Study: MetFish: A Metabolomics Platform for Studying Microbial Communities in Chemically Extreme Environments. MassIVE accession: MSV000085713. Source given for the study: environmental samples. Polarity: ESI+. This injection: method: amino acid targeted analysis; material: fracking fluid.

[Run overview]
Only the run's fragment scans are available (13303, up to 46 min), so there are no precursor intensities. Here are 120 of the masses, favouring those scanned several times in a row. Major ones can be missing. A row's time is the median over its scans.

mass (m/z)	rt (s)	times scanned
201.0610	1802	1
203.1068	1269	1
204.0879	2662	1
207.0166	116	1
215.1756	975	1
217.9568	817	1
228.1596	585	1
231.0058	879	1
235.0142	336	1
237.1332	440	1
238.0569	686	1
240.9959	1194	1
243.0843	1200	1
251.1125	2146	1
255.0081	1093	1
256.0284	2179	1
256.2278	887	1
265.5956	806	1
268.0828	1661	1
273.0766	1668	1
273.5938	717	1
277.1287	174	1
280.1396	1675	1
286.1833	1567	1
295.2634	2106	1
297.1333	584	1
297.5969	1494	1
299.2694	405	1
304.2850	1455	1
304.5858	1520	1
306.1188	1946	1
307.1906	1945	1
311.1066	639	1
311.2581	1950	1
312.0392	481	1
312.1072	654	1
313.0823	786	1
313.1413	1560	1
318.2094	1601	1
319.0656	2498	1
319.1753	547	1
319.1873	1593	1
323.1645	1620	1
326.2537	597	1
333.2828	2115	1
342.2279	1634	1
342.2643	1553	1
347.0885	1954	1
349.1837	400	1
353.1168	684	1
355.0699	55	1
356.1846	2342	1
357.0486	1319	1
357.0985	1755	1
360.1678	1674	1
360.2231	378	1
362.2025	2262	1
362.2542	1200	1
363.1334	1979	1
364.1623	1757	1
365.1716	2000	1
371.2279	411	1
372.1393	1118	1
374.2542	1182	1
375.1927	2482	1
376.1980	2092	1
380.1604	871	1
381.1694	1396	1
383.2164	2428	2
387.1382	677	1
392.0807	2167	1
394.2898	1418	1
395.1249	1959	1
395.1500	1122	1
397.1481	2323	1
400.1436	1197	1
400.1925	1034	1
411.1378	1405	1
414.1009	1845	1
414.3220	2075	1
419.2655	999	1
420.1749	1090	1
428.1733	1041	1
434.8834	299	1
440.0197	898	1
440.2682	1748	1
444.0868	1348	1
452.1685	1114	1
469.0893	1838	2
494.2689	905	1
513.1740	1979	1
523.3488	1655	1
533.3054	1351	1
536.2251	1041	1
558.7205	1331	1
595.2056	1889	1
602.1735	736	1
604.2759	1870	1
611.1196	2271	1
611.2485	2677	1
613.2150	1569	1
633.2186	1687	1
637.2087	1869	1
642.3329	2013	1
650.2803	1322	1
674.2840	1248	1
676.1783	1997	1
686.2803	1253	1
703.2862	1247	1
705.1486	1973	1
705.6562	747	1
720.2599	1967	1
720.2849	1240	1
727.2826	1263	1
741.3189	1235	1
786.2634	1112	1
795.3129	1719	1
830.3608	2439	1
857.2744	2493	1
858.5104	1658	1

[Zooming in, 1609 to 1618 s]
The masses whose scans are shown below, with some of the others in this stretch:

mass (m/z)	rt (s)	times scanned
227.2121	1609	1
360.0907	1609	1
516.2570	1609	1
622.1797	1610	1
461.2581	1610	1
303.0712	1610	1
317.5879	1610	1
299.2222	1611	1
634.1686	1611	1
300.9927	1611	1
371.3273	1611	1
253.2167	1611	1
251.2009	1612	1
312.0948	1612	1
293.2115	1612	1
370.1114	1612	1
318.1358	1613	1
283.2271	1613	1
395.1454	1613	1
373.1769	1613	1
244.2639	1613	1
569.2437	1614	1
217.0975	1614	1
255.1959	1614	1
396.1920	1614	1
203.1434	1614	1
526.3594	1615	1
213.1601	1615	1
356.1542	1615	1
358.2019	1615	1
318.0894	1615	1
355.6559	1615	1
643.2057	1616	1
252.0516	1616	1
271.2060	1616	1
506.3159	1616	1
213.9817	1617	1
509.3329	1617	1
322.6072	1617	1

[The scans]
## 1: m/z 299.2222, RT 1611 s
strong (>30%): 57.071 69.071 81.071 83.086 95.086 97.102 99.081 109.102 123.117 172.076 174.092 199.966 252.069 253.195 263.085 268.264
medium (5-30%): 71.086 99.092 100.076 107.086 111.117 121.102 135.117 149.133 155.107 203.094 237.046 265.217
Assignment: Ion formula probably C17H31O4+. (p = 0.57).
Annotated peaks:
  m/z 57.071 C4H9+
  m/z 69.071 C5H9+
  m/z 71.086 C5H11+
  m/z 81.071 C6H9+
  m/z 83.086 C6H11+
  m/z 95.086 C7H11+
  m/z 97.102 C7H13+
  m/z 99.081 C6H11O+
  m/z 107.086 C8H11+
  m/z 109.102 C8H13+
  m/z 111.117 C8H15+
  m/z 121.102 C9H13+
  m/z 123.117 C9H15+
  m/z 135.117 C10H15+
  m/z 149.133 C11H17+
  m/z 155.107 C9H15O2+

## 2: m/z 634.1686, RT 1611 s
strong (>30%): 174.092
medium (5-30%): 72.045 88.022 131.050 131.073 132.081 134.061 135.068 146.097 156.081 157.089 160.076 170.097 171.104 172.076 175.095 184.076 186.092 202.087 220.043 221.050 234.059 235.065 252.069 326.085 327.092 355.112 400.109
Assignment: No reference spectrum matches. No confident formula. Small ions: 146.097 C10H12N+, 132.081 C9H10N+, 72.045 C3H6NO+.

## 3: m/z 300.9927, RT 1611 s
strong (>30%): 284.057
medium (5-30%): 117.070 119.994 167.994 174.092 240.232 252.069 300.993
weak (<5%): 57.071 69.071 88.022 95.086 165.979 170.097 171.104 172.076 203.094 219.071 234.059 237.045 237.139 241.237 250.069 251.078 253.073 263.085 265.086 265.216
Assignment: Ion formula C14H9N2S3+; adduct and structure open. A better scan would help confirm this. Much of the strong signal is not assigned to this ion.

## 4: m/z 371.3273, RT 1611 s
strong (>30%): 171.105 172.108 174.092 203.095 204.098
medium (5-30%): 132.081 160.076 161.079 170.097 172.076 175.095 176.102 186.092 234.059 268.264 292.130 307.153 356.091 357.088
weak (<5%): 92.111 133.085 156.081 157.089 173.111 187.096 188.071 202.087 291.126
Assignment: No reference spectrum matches. No confident formula. Small ions: 132.081 C9H10N+.

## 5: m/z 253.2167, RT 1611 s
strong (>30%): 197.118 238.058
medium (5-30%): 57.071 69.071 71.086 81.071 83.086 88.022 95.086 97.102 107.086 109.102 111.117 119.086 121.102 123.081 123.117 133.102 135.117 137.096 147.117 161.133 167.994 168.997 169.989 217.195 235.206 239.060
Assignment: Ion formula C16H29O2+; adduct and structure open.

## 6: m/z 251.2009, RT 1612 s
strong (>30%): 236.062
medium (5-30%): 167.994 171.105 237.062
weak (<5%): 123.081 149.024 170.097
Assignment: Ion formula probably C16H27O2+. Another ion of the same compound would help confirm this.

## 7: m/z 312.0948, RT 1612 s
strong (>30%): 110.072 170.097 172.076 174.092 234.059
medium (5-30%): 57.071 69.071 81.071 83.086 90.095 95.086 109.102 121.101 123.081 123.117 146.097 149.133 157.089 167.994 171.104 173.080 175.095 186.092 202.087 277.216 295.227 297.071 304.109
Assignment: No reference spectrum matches. No confident formula. Small ions: 146.097 C10H12N+, 123.081 C8H11O+, 121.101 C9H13+, 110.072 C5H8N3+, 109.102 C8H13+, 95.086 C7H11+, 83.086 C6H11+, 81.071 C6H9+, 69.071 C5H9+, 57.071 C4H9+. Commonly read as 110.072 (histidine immonium), though other structures fit.

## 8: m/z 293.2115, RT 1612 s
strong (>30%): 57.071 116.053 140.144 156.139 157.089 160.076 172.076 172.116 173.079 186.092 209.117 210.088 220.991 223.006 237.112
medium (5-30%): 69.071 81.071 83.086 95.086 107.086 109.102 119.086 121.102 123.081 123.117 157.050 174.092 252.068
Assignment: Ion formula probably C18H29O3+. Much of the strong signal is not assigned to this ion.

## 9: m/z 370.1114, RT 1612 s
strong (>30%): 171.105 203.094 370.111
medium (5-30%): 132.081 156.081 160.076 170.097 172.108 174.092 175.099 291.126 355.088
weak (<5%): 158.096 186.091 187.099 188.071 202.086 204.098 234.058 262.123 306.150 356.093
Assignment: [M+H]+ of C20H19NO4S; a weak lead is (4-acetylphenyl) 5-(dimethylamino)naphthalene-1-sulfonate, CC(=O)c1ccc(OS(=O)(=O)c2cccc3c(N(C)C)cccc23)cc1 or something close to it. (p = 0.52).
Ranked candidates for C20H19NO4S [M+H]+:
  39% (4-acetylphenyl) 5-(dimethylamino)naphthalene-1-sulfonate, CC(=O)c1ccc(OS(=O)(=O)c2cccc3c(N(C)C)cccc23)cc1
  3% CC(=O)c1cccc(OS(=O)(=O)c2cccc3c(N(C)C)cccc23)c1 (in silico)
  58% something else
Annotated peaks:
  m/z 132.081 C9H10N+
  m/z 156.081 C11H10N+
  m/z 160.076 C10H10NO+
  m/z 203.094 C12H13NO2+•
  m/z 355.088 C19H17NO4S+•
  m/z 370.111 precursor

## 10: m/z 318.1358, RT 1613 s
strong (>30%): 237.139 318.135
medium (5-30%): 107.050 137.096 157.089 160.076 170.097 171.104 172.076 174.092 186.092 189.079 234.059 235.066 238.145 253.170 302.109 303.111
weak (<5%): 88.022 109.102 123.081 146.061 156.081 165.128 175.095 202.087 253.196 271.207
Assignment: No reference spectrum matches. No confident formula. Small ions: 156.081 C11H10N+, 109.102 C8H13+, 107.050 C7H7O+.

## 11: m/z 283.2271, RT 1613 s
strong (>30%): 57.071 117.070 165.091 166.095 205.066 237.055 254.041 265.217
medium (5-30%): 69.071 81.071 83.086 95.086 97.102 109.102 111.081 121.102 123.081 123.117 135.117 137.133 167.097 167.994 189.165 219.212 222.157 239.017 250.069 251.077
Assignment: Ion formula C17H31O3+; adduct and structure open. (p = 0.95).
Annotated peaks:
  m/z 57.071 C4H9+
  m/z 69.071 C5H9+
  m/z 81.071 C6H9+
  m/z 83.086 C6H11+
  m/z 95.086 C7H11+
  m/z 97.102 C7H13+
  m/z 109.102 C8H13+
  m/z 111.081 C7H11O+
  m/z 117.070 C9H9+
  m/z 121.102 C9H13+
  m/z 123.081 C8H11O+
  m/z 123.117 C9H15+
  m/z 135.117 C10H15+
  m/z 137.133 C10H17+
  m/z 189.165 C14H21+
  m/z 219.212 C16H27+ loss of CH2O2 + H2O
  m/z 265.217 C17H29O2+ loss of H2O

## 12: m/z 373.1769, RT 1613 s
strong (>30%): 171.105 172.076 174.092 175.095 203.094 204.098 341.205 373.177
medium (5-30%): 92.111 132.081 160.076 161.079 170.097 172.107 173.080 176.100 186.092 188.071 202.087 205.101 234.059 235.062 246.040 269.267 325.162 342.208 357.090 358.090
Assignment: Ion formula probably C20H25N2O5+. (p = 0.55).
Annotated peaks:
  m/z 132.081 C9H10N+
  m/z 160.076 C10H10NO+
  m/z 172.076 C11H10NO+
  m/z 186.092 C12H12NO+
  m/z 188.071 C11H10NO2+
  m/z 202.087 C12H12NO2+
  m/z 203.094 C12H13NO2+•
  m/z 246.040 C12H8NO5+
  m/z 373.177 precursor

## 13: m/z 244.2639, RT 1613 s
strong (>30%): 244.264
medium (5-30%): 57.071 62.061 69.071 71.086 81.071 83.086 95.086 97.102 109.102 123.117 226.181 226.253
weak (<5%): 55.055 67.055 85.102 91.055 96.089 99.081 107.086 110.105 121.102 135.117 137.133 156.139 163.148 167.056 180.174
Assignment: Ion formula C15H34NO+; adduct and structure open. (p = 0.98).
Annotated peaks:
  m/z 55.055 C4H7+
  m/z 57.071 C4H9+
  m/z 67.055 C5H7+
  m/z 69.071 C5H9+
  m/z 71.086 C5H11+
  m/z 81.071 C6H9+
  m/z 83.086 C6H11+
  m/z 85.102 C6H13+
  m/z 95.086 C7H11+
  m/z 97.102 C7H13+
  m/z 99.081 C6H11O+
  m/z 109.102 C8H13+
  m/z 123.117 C9H15+
  m/z 226.253 C15H32N+ loss of H2O
  m/z 244.264 precursor

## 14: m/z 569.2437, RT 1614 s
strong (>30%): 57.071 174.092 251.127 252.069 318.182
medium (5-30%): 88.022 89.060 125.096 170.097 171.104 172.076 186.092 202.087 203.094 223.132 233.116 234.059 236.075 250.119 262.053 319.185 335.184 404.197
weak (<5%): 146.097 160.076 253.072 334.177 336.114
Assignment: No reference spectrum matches. No confident formula. Small ions: 89.060 C4H9O2+, 57.071 C4H9+.

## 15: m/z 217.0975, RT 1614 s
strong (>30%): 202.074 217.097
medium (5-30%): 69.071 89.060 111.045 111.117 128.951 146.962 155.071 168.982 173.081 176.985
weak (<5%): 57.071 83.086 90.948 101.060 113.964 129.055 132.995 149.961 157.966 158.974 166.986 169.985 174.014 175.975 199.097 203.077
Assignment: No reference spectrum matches. No confident formula. Small ions: 111.117 C8H15+, 111.045 C6H7O2+, 83.086 C6H11+, 69.071 C5H9+, 57.071 C4H9+.

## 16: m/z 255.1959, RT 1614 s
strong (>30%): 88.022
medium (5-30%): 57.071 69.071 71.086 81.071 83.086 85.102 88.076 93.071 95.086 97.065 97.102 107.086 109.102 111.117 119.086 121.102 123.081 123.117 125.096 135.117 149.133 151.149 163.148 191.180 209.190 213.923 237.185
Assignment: Ion C15H27O3+, likely [M+H]+ of C15H26O3; structure open. (p = 0.77).
Annotated peaks:
  m/z 57.071 C4H9+
  m/z 69.071 C5H9+
  m/z 71.086 C5H11+
  m/z 81.071 C6H9+
  m/z 83.086 C6H11+
  m/z 85.102 C6H13+
  m/z 93.071 C7H9+
  m/z 95.086 C7H11+
  m/z 97.065 C6H9O+
  m/z 97.102 C7H13+
  m/z 107.086 C8H11+
  m/z 109.102 C8H13+
  m/z 111.117 C8H15+
  m/z 119.086 C9H11+
  m/z 121.102 C9H13+
  m/z 123.081 C8H11O+
  m/z 123.117 C9H15+
  m/z 125.096 C8H13O+
  m/z 135.117 C10H15+
  m/z 149.133 C11H17+
  m/z 151.149 C11H19+
  m/z 163.148 C12H19+ loss of C3H8O3
  m/z 191.180 C14H23+ loss of CH2O2 + H2O
  m/z 209.190 C14H25O+ loss of CH2O2
  m/z 237.185 C15H25O2+ loss of H2O

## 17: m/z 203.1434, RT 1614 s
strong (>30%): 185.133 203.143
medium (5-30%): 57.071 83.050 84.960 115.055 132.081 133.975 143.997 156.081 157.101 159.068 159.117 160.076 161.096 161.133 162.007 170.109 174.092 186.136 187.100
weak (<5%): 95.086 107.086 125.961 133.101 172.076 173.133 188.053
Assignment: Ion formula C14H19O+; adduct and structure open. (p = 0.95).
Annotated peaks:
  m/z 57.071 C4H9+
  m/z 83.050 C5H7O+
  m/z 115.055 C9H7+ loss of C5H12O
  m/z 133.101 C10H13+ loss of C4H6O
  m/z 157.101 C12H13+ loss of C2H6O
  m/z 159.117 C12H15+ loss of C2H4O
  m/z 161.096 C11H13O+ loss of C3H6
  m/z 161.133 C12H17+ loss of C2H2O
  m/z 173.133 C13H17+ loss of CH2O
  m/z 185.133 C14H17+ loss of H2O
  m/z 203.143 precursor

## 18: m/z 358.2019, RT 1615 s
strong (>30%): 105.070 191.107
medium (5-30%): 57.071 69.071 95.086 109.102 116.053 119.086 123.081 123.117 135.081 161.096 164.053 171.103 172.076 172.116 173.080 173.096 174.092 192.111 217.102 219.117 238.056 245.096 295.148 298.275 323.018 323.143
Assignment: Likely Bisphenol A diglycidyl ether, CC(C)(c1ccc(OCC2CO2)cc1)c1ccc(OCC2CO2)cc1 or a close isomer (C21H24O4, [M+NH4]+). (p = 0.90).
Ranked candidates for C21H24O4 [M+NH4]+:
  32% Bisphenol A diglycidyl ether, CC(C)(c1ccc(OCC2CO2)cc1)c1ccc(OCC2CO2)cc1
  4% CC(C)(c1ccc(OCC2CO2)cc1)c1ccc(C2COOC2)cc1
  64% something else
Annotated peaks:
  m/z 57.071 C4H9+
  m/z 69.071 C5H9+
  m/z 95.086 C7H11+
  m/z 105.070 C8H9+
  m/z 109.102 C8H13+
  m/z 119.086 C9H11+
  m/z 123.081 C8H11O+
  m/z 123.117 C9H15+
  m/z 135.081 C9H11O+
  m/z 161.096 C11H13O+
  m/z 172.076 C11H10NO+
  m/z 173.096 C12H13O+
  m/z 191.107 C12H15O2+
  m/z 245.096 C18H13O+

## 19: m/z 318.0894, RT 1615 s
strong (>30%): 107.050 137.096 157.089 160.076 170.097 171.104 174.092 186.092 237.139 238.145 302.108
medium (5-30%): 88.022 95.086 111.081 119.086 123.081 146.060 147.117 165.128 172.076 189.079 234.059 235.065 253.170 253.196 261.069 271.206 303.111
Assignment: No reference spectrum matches. No confident formula. Small ions: 147.117 C11H15+, 119.086 C9H11+, 111.081 C7H11O+, 107.050 C7H7O+, 95.086 C7H11+.

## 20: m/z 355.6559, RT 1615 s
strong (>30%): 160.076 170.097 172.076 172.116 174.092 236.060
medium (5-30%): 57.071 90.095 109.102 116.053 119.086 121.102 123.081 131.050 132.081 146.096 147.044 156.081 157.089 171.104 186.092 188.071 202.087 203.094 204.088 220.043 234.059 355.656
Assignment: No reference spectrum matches. No confident formula. Small ions: 132.081 C9H10N+, 123.081 C8H11O+, 121.102 C9H13+, 119.086 C9H11+, 109.102 C8H13+, 57.071 C4H9+.

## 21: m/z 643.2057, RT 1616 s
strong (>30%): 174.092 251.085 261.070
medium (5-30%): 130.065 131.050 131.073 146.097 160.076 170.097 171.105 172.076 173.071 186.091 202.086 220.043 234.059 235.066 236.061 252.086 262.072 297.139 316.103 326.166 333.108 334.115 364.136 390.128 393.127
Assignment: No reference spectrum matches. No confident formula. Small ions: 146.097 C10H12N+, 130.065 C9H8N+. Commonly read as 130.065 (indole methylene), though other structures fit.

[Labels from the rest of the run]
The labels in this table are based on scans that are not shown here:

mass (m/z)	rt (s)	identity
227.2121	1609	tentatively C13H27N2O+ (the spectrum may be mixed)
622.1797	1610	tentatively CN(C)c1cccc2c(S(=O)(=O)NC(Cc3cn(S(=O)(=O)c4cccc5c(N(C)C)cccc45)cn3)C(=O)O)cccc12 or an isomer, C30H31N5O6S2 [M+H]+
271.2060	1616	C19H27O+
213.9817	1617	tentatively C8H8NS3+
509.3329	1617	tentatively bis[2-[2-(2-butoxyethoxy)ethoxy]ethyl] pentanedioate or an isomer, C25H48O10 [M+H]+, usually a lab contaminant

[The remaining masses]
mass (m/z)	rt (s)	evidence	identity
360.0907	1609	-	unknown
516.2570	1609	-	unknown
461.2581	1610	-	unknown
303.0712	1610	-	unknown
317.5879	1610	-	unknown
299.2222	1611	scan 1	tentatively C17H31O4+
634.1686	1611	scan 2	unknown
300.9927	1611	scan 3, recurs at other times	probably C14H9N2S3+ (the spectrum may be mixed) (perhaps background, or a peak's tail)
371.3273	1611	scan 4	unknown
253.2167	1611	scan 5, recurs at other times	probably C16H29O2+ (perhaps background, or a peak's tail)
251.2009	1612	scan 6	tentatively C16H27O2+
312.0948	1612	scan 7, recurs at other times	unknown (perhaps background, or a peak's tail)
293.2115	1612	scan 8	tentatively C18H29O3+ (the spectrum may be mixed)
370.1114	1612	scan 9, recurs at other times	tentatively (4-acetylphenyl) 5-(dimethylamino)naphthalene-1-sulfonate or an isomer, C20H19NO4S [M+H]+ (perhaps background, or a peak's tail)
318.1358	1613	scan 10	unknown
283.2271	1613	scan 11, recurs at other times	C17H31O3+ (perhaps background, or a peak's tail)
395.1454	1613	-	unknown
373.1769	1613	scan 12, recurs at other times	tentatively C20H25N2O5+ (perhaps background, or a peak's tail)
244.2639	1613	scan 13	C15H34NO+
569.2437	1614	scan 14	unknown
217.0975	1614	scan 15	unknown
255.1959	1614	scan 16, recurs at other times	probably C15H26O3 [M+H]+ (perhaps background, or a peak's tail)
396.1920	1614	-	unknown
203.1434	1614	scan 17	C14H19O+
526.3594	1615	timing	probably [M+NH4]+ of the molecule that gives 509.3329 (C25H48O10), usually a lab contaminant
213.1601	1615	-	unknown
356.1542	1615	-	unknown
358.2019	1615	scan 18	likely Bisphenol A diglycidyl ether or an isomer, C21H24O4 [M+NH4]+, usually a lab contaminant
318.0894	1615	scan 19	unknown
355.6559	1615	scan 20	unknown
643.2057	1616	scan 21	unknown
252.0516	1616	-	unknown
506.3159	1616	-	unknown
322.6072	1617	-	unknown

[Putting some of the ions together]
- At 1617 s, 2 masses probably come from one molecule, tentatively bis[2-[2-(2-butoxyethoxy)ethoxy]ethyl] pentanedioate or an isomer (C25H48O10), usually a lab contaminant: 509.3329 [M+H]+ and 526.3594 [M+NH4]+.